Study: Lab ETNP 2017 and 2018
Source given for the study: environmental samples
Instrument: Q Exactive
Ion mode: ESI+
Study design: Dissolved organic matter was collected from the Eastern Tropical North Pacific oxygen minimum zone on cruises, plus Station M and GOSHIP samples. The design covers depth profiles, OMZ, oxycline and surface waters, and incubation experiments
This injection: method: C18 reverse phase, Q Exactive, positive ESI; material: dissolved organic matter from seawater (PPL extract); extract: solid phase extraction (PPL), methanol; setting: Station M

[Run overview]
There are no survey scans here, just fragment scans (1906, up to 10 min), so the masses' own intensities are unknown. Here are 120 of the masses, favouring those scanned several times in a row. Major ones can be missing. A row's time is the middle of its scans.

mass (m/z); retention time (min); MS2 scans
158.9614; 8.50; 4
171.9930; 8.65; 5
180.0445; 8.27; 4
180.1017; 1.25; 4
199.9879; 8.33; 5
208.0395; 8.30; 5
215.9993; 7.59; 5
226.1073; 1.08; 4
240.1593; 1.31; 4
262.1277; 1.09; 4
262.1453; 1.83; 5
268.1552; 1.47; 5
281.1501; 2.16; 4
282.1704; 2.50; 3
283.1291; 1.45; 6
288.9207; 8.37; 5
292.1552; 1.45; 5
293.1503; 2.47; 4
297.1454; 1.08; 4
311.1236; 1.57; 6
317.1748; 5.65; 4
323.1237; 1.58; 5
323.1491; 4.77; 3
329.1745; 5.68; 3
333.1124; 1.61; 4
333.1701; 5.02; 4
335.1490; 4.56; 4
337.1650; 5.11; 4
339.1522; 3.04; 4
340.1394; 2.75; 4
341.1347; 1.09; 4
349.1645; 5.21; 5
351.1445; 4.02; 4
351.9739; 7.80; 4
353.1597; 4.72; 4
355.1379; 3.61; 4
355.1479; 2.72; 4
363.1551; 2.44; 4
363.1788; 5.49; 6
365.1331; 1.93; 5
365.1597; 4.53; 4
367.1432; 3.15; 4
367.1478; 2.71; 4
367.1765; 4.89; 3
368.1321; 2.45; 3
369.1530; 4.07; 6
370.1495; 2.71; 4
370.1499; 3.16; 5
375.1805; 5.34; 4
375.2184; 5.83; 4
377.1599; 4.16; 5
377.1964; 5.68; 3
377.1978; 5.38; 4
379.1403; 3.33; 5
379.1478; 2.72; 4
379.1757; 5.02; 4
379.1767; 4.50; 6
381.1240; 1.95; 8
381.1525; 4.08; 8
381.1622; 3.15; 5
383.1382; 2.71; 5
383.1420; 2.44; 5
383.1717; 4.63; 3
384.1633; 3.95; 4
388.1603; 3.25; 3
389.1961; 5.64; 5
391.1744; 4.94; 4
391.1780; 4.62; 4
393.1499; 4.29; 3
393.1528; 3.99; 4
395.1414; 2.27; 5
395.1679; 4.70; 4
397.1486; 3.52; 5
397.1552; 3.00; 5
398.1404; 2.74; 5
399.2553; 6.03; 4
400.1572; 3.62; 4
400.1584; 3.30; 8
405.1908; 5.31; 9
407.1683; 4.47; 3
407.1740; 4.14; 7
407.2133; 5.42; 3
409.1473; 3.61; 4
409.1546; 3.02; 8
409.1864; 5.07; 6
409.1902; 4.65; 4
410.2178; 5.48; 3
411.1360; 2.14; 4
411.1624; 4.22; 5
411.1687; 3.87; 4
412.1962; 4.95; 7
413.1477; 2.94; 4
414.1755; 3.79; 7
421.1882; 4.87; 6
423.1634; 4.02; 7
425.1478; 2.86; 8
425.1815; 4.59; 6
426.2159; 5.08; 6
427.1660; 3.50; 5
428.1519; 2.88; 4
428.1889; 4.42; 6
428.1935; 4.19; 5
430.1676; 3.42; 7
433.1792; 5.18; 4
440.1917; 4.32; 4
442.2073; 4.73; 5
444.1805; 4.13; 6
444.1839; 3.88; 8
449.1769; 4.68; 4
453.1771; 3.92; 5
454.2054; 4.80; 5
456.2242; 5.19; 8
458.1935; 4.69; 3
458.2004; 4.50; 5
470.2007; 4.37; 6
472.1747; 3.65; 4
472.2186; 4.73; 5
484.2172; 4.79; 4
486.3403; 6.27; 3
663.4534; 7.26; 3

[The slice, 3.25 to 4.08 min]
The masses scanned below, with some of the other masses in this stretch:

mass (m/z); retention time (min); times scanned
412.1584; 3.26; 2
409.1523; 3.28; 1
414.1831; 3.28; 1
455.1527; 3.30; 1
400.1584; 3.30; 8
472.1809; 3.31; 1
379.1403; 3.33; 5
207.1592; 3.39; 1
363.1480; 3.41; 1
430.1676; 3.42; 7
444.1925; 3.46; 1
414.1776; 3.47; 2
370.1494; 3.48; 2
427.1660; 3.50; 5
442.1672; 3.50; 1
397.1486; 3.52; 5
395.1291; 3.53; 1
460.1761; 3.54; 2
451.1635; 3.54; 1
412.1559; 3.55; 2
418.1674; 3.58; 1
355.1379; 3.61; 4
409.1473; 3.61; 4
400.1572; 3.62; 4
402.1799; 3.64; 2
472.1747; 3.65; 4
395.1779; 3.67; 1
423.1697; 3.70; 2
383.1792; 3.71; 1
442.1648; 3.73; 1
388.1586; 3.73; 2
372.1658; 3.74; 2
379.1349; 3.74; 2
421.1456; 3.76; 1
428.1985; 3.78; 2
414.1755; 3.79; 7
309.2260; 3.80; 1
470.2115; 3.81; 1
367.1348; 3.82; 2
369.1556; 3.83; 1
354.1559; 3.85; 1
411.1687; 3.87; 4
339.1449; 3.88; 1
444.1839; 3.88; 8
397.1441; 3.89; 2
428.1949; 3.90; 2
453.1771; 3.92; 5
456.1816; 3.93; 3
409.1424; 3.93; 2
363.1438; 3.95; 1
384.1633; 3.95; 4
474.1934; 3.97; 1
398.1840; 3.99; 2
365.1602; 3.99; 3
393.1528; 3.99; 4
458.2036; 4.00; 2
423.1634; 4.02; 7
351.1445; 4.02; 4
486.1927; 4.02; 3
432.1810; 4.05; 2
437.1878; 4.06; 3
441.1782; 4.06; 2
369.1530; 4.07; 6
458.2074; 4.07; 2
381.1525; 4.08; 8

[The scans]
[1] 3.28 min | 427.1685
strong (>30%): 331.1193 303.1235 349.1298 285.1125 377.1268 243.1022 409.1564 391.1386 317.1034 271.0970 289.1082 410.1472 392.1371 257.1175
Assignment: Likely metal adduct ion. Confidence 0.62.

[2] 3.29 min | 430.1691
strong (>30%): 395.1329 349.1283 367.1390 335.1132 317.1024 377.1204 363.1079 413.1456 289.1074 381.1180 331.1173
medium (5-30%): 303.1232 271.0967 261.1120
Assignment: Likely metal adduct ion. Confidence 0.60.

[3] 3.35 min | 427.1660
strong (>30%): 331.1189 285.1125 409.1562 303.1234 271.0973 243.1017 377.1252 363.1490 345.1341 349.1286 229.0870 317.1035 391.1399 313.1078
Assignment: Likely metal adduct ion. Confidence 0.62.

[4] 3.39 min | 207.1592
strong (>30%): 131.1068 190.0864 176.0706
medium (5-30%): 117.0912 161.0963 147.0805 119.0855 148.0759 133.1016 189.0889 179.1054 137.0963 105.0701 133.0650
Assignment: C10H23O4+; most likely C10H22O4 as [M+H]+. No structure assigned.

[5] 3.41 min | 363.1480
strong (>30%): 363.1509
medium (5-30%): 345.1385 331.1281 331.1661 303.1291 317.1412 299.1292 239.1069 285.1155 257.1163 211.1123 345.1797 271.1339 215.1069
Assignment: Precursor loses H2O to 345.1385. Formula: undetermined. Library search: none.

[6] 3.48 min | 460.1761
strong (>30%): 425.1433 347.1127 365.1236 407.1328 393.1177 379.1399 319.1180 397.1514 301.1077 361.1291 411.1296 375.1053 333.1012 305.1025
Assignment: Likely metal adduct ion. Confidence 0.63.

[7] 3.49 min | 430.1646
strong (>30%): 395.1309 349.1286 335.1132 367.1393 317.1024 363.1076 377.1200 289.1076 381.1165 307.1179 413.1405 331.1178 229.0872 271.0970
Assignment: Likely metal adduct ion. Confidence 0.60.

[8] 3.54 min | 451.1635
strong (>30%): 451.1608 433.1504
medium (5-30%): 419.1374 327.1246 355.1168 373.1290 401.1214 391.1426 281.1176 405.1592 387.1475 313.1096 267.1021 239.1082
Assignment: Likely metal adduct ion. Confidence 0.51.

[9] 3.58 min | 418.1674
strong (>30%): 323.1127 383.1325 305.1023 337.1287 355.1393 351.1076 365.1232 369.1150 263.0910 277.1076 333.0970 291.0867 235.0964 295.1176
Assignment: Likely metal adduct ion. Confidence 0.62.

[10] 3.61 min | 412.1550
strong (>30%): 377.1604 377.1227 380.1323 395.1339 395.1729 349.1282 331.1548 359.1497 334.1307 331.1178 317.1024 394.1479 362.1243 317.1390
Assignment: Likely metal adduct ion. Confidence 0.62.

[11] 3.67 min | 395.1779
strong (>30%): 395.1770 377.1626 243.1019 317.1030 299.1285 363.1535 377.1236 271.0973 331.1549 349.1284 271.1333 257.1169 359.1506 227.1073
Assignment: Probably not a sample metabolite as such: calcium adduct ion, CaC16H35O6S+. Confidence 0.66.

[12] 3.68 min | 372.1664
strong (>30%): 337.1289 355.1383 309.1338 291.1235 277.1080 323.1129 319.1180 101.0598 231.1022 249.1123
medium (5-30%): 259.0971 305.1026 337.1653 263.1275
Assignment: C17H26NO8+; most likely C17H22O8 as [M+NH4]+. No structure assigned. Confidence 0.98.
Assigned peaks:
  355.1383 C17H23O8+
  337.1289 C17H21O7+
  323.1129 C16H19O7+
  319.1180 C17H19O6+
  309.1338 C16H21O6+
  305.1026 C16H17O6+
  291.1235 C16H19O5+
  277.1080 C15H17O5+
  263.1275 C15H19O4+
  259.0971 C15H15O4+
  249.1123 C14H17O4+
  231.1022 C14H15O3+
  101.0598 C5H9O2+

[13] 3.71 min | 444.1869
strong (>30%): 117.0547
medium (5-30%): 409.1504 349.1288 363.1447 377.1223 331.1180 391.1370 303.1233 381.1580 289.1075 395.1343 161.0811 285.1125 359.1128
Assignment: C20H30NO10+; most likely C20H26O10 as [M+NH4]+. No structure assigned. Confidence 0.96.
Assigned peaks:
  409.1504 C20H25O9+
  395.1343 C19H23O9+
  377.1223 C19H21O8+
  363.1447 C19H23O7+
  359.1128 C19H19O7+
  349.1288 C18H21O7+
  331.1180 C18H19O6+
  303.1233 C17H19O5+
  285.1125 C17H17O4+
  161.0811 C7H13O4+
  117.0547 C5H9O3+

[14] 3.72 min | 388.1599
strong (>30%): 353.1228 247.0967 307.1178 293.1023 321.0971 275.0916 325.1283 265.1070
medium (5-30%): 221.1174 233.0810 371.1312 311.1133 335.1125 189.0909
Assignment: C17H26NO9+; most likely C17H22O9 as [M+NH4]+. No structure assigned. Confidence 0.97. Class: Prenol lipids.
Assigned peaks:
  353.1228 C17H21O8+
  335.1125 C17H19O7+
  325.1283 C16H21O7+
  321.0971 C16H17O7+
  311.1133 C15H19O7+
  307.1178 C16H19O6+
  293.1023 C15H17O6+
  275.0916 C15H15O5+
  265.1070 C14H17O5+
  247.0967 C14H15O4+
  221.1174 C13H17O3+
  189.0909 C12H13O2+

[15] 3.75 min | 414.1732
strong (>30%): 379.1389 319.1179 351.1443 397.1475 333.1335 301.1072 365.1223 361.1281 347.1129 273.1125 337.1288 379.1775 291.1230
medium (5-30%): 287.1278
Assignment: C19H28NO9+; most likely C19H24O9 as [M+NH4]+. No structure assigned. Confidence 0.99.
Assigned peaks:
  379.1389 C19H23O8+
  365.1223 C18H21O8+
  361.1281 C19H21O7+
  351.1443 C18H23O7+
  347.1129 C18H19O7+
  337.1288 C17H21O7+
  333.1335 C18H21O6+
  319.1179 C17H19O6+
  301.1072 C17H17O5+
  291.1230 C16H19O5+
  287.1278 C17H19O4+
  273.1125 C16H17O4+

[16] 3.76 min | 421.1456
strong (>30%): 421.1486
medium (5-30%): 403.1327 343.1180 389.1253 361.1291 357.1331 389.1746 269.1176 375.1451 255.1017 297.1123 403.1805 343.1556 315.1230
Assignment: Tentative composition C19H26NaO9+. Another ion of the same compound would help confirm this.

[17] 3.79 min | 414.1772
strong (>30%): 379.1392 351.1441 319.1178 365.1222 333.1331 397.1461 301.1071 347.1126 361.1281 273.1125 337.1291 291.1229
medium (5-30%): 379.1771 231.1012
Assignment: C19H28NO9+; most likely C19H24O9 as [M+NH4]+. No structure assigned. Confidence 0.97.
Assigned peaks:
  379.1392 C19H23O8+
  365.1222 C18H21O8+
  361.1281 C19H21O7+
  351.1441 C18H23O7+
  347.1126 C18H19O7+
  337.1291 C17H21O7+
  333.1331 C18H21O6+
  319.1178 C17H19O6+
  301.1071 C17H17O5+
  291.1229 C16H19O5+
  273.1125 C16H17O4+
  231.1012 C14H15O3+

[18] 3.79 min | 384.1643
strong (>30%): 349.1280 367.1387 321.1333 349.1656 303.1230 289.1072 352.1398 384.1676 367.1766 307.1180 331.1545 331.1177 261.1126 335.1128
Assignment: Composition C18H26NO8+; not identified further. Confidence 1.00.
Assigned peaks:
  384.1676 precursor
  367.1387 C18H23O8+
  352.1398 C17H22NO7+
  349.1280 C18H21O7+
  335.1128 C17H19O7+
  331.1177 C18H19O6+
  321.1333 C17H21O6+
  307.1180 C16H19O6+
  303.1230 C17H19O5+
  289.1072 C16H17O5+
  261.1126 C15H17O4+

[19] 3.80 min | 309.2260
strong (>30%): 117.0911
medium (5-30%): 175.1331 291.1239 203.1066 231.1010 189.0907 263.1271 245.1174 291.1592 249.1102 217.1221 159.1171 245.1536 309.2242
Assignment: C15H33O6+; most likely C15H32O6 as [M+H]+. No structure assigned. This scan alone may not settle the call. Confidence 0.82.
Assigned peaks:
  309.2242 precursor
  175.1331 C9H19O3+
  159.1171 C12H15+
  117.0911 C6H13O2+

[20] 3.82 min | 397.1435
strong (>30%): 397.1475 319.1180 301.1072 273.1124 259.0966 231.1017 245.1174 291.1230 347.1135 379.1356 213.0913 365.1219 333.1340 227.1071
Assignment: Probably not a sample metabolite as such: calcium adduct ion, CaC14H31NO7S+. Confidence 0.70.

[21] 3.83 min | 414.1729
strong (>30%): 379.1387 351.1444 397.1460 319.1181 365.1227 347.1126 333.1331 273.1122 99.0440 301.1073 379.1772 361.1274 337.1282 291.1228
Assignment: Composition C19H28NO9+; not identified further. Confidence 1.00.
Assigned peaks:
  379.1387 C19H23O8+
  365.1227 C18H21O8+
  361.1274 C19H21O7+
  351.1444 C18H23O7+
  347.1126 C18H19O7+
  337.1282 C17H21O7+
  333.1331 C18H21O6+
  319.1181 C17H19O6+
  301.1073 C17H17O5+
  291.1228 C16H19O5+
  273.1122 C16H17O4+
  99.0440 C5H7O2+

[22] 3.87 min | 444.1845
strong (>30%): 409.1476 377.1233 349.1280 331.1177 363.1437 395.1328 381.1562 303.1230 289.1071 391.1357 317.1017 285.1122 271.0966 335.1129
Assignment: C20H30NO10+; most likely C20H26O10 as [M+NH4]+. No structure assigned. Confidence 0.96.
Assigned peaks:
  409.1476 C20H25O9+
  395.1328 C19H23O9+
  381.1562 C19H25O8+
  377.1233 C19H21O8+
  363.1437 C19H23O7+
  349.1280 C18H21O7+
  335.1129 C17H19O7+
  331.1177 C18H19O6+
  317.1017 C17H17O6+
  303.1230 C17H19O5+
  285.1122 C17H17O4+

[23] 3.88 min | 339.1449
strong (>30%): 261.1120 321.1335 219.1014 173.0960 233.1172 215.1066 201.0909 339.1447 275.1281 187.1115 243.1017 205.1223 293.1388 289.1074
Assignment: C17H23O7+; most likely C17H22O7 as [M+H]+. No structure assigned. Confidence 0.95.
Assigned peaks:
  339.1447 precursor
  321.1335 C17H21O6+
  293.1388 C16H21O5+
  289.1074 C16H17O5+
  275.1281 C16H19O4+
  261.1120 C15H17O4+
  243.1017 C15H15O3+
  233.1172 C14H17O3+
  219.1014 C13H15O3+
  215.1066 C14H15O2+
  205.1223 C13H17O2+
  201.0909 C13H13O2+
  187.1115 C13H15O+
  173.0960 C12H13O+

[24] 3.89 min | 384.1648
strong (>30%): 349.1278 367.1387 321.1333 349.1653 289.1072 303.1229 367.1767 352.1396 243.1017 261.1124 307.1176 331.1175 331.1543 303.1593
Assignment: Composition C18H26NO8+; not identified further. Confidence 1.00.
Assigned peaks:
  367.1387 C18H23O8+
  352.1396 C17H22NO7+
  349.1278 C18H21O7+
  331.1175 C18H19O6+
  321.1333 C17H21O6+
  307.1176 C16H19O6+
  303.1229 C17H19O5+
  289.1072 C16H17O5+
  261.1124 C15H17O4+
  243.1017 C15H15O3+

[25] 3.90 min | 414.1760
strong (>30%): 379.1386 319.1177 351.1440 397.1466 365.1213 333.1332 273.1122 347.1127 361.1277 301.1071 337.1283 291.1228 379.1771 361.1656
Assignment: C19H28NO9+; most likely C19H24O9 as [M+NH4]+. No structure assigned. Confidence 1.00.
Assigned peaks:
  379.1386 C19H23O8+
  361.1277 C19H21O7+
  351.1440 C18H23O7+
  347.1127 C18H19O7+
  337.1283 C17H21O7+
  333.1332 C18H21O6+
  319.1177 C17H19O6+
  301.1071 C17H17O5+
  291.1228 C16H19O5+
  273.1122 C16H17O4+

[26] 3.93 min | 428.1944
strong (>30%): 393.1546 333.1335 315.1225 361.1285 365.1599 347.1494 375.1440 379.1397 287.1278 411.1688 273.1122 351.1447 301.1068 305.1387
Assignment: C20H30NO9+; most likely C20H26O9 as [M+NH4]+. No structure assigned. Confidence 0.98.
Assigned peaks:
  393.1546 C20H25O8+
  379.1397 C19H23O8+
  375.1440 C20H23O7+
  365.1599 C19H25O7+
  361.1285 C19H21O7+
  351.1447 C18H23O7+
  347.1494 C19H23O6+
  333.1335 C18H21O6+
  315.1225 C18H19O5+
  305.1387 C17H21O5+
  301.1068 C17H17O5+
  287.1278 C17H19O4+

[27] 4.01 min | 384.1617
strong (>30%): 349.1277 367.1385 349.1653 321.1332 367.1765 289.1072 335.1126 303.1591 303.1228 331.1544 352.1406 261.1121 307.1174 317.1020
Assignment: Probably not a sample metabolite as such: calcium adduct ion, CaC13H32N2O6S+. Confidence 0.72.

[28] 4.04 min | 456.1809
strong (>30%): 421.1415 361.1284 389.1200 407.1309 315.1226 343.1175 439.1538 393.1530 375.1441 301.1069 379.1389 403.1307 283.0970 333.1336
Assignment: Likely metal adduct ion. Confidence 0.55.

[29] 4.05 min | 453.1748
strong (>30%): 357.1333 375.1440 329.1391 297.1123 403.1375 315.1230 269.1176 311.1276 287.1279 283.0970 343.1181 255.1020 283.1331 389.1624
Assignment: C22H29O10+; most likely C22H28O10 as [M+H]+. No structure assigned. Confidence 0.84.
Assigned peaks:
  403.1375 C21H23O8+
  375.1440 C20H23O7+
  357.1333 C20H21O6+
  343.1181 C19H19O6+
  329.1391 C19H21O5+
  315.1230 C18H19O5+
  311.1276 C19H19O4+
  287.1279 C17H19O4+
  283.1331 C18H19O3+
  269.1176 C17H17O3+
  255.1020 C16H15O3+

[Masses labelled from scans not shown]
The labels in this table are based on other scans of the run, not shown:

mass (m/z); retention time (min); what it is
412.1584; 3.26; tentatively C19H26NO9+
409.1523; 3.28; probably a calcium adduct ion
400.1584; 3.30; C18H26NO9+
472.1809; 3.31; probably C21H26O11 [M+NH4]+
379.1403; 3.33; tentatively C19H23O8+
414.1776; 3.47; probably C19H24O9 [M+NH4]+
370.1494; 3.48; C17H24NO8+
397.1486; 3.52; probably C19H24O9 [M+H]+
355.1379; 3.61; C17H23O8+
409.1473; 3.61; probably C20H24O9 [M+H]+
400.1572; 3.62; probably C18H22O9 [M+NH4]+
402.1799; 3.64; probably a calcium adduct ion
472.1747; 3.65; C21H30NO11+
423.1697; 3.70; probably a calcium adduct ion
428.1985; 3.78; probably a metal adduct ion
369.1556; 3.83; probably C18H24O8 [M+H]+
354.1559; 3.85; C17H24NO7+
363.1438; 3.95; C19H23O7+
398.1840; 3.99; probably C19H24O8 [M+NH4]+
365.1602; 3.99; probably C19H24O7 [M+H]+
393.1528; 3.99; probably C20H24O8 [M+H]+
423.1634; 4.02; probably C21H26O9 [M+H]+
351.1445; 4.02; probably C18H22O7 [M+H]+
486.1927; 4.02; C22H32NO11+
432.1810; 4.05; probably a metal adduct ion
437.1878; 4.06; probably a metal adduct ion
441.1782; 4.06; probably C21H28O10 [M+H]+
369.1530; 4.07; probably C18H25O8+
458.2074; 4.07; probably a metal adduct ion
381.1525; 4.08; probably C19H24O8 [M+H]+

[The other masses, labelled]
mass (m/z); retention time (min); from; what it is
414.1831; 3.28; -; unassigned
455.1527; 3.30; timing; probably [M+H]+ of the molecule that gives 472.1809 (C21H26O11)
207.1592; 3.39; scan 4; probably C10H22O4 [M+H]+
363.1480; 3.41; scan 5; unassigned
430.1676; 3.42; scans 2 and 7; probably a metal adduct ion
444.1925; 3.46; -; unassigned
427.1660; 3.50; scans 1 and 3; probably a metal adduct ion
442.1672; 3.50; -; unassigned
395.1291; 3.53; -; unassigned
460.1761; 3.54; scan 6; probably a metal adduct ion
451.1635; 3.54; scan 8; probably a metal adduct ion
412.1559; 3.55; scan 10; probably a metal adduct ion
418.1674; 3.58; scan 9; probably a metal adduct ion
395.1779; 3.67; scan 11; probably a calcium adduct ion
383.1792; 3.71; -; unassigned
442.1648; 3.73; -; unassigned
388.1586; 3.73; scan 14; probably C17H22O9 [M+NH4]+
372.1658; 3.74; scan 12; probably C17H22O8 [M+NH4]+
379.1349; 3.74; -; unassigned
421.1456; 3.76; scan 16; tentatively C19H26NaO9+
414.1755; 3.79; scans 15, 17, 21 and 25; probably C19H24O9 [M+NH4]+
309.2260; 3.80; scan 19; probably C15H32O6 [M+H]+
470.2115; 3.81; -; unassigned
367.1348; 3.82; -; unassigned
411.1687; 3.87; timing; probably [M+H]+ of the molecule that gives 428.1949 (C20H26O9)
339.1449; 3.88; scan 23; probably C17H22O7 [M+H]+
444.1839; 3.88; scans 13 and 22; probably C20H26O10 [M+NH4]+
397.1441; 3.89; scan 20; probably a calcium adduct ion
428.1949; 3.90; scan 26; probably C20H26O9 [M+NH4]+
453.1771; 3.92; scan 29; probably C22H28O10 [M+H]+
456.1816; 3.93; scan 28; probably a metal adduct ion
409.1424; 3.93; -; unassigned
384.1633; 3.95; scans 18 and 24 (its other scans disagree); C18H26NO8+
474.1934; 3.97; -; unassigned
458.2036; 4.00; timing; probably [M+NH4]+ of the molecule that gives 441.1782 (C21H28O10)

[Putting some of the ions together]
- At 3.31 min, 2 masses probably come from one molecule, C21H26O11: 472.1809 [M+NH4]+ and 455.1527 [M+H]+.
- At 3.90 min, 2 masses probably come from one molecule, C20H26O9: 428.1949 [M+NH4]+ and 411.1687 [M+H]+.
- At 4.06 min, 2 masses probably come from one molecule, C21H28O10: 441.1782 [M+H]+ and 458.2036 [M+NH4]+.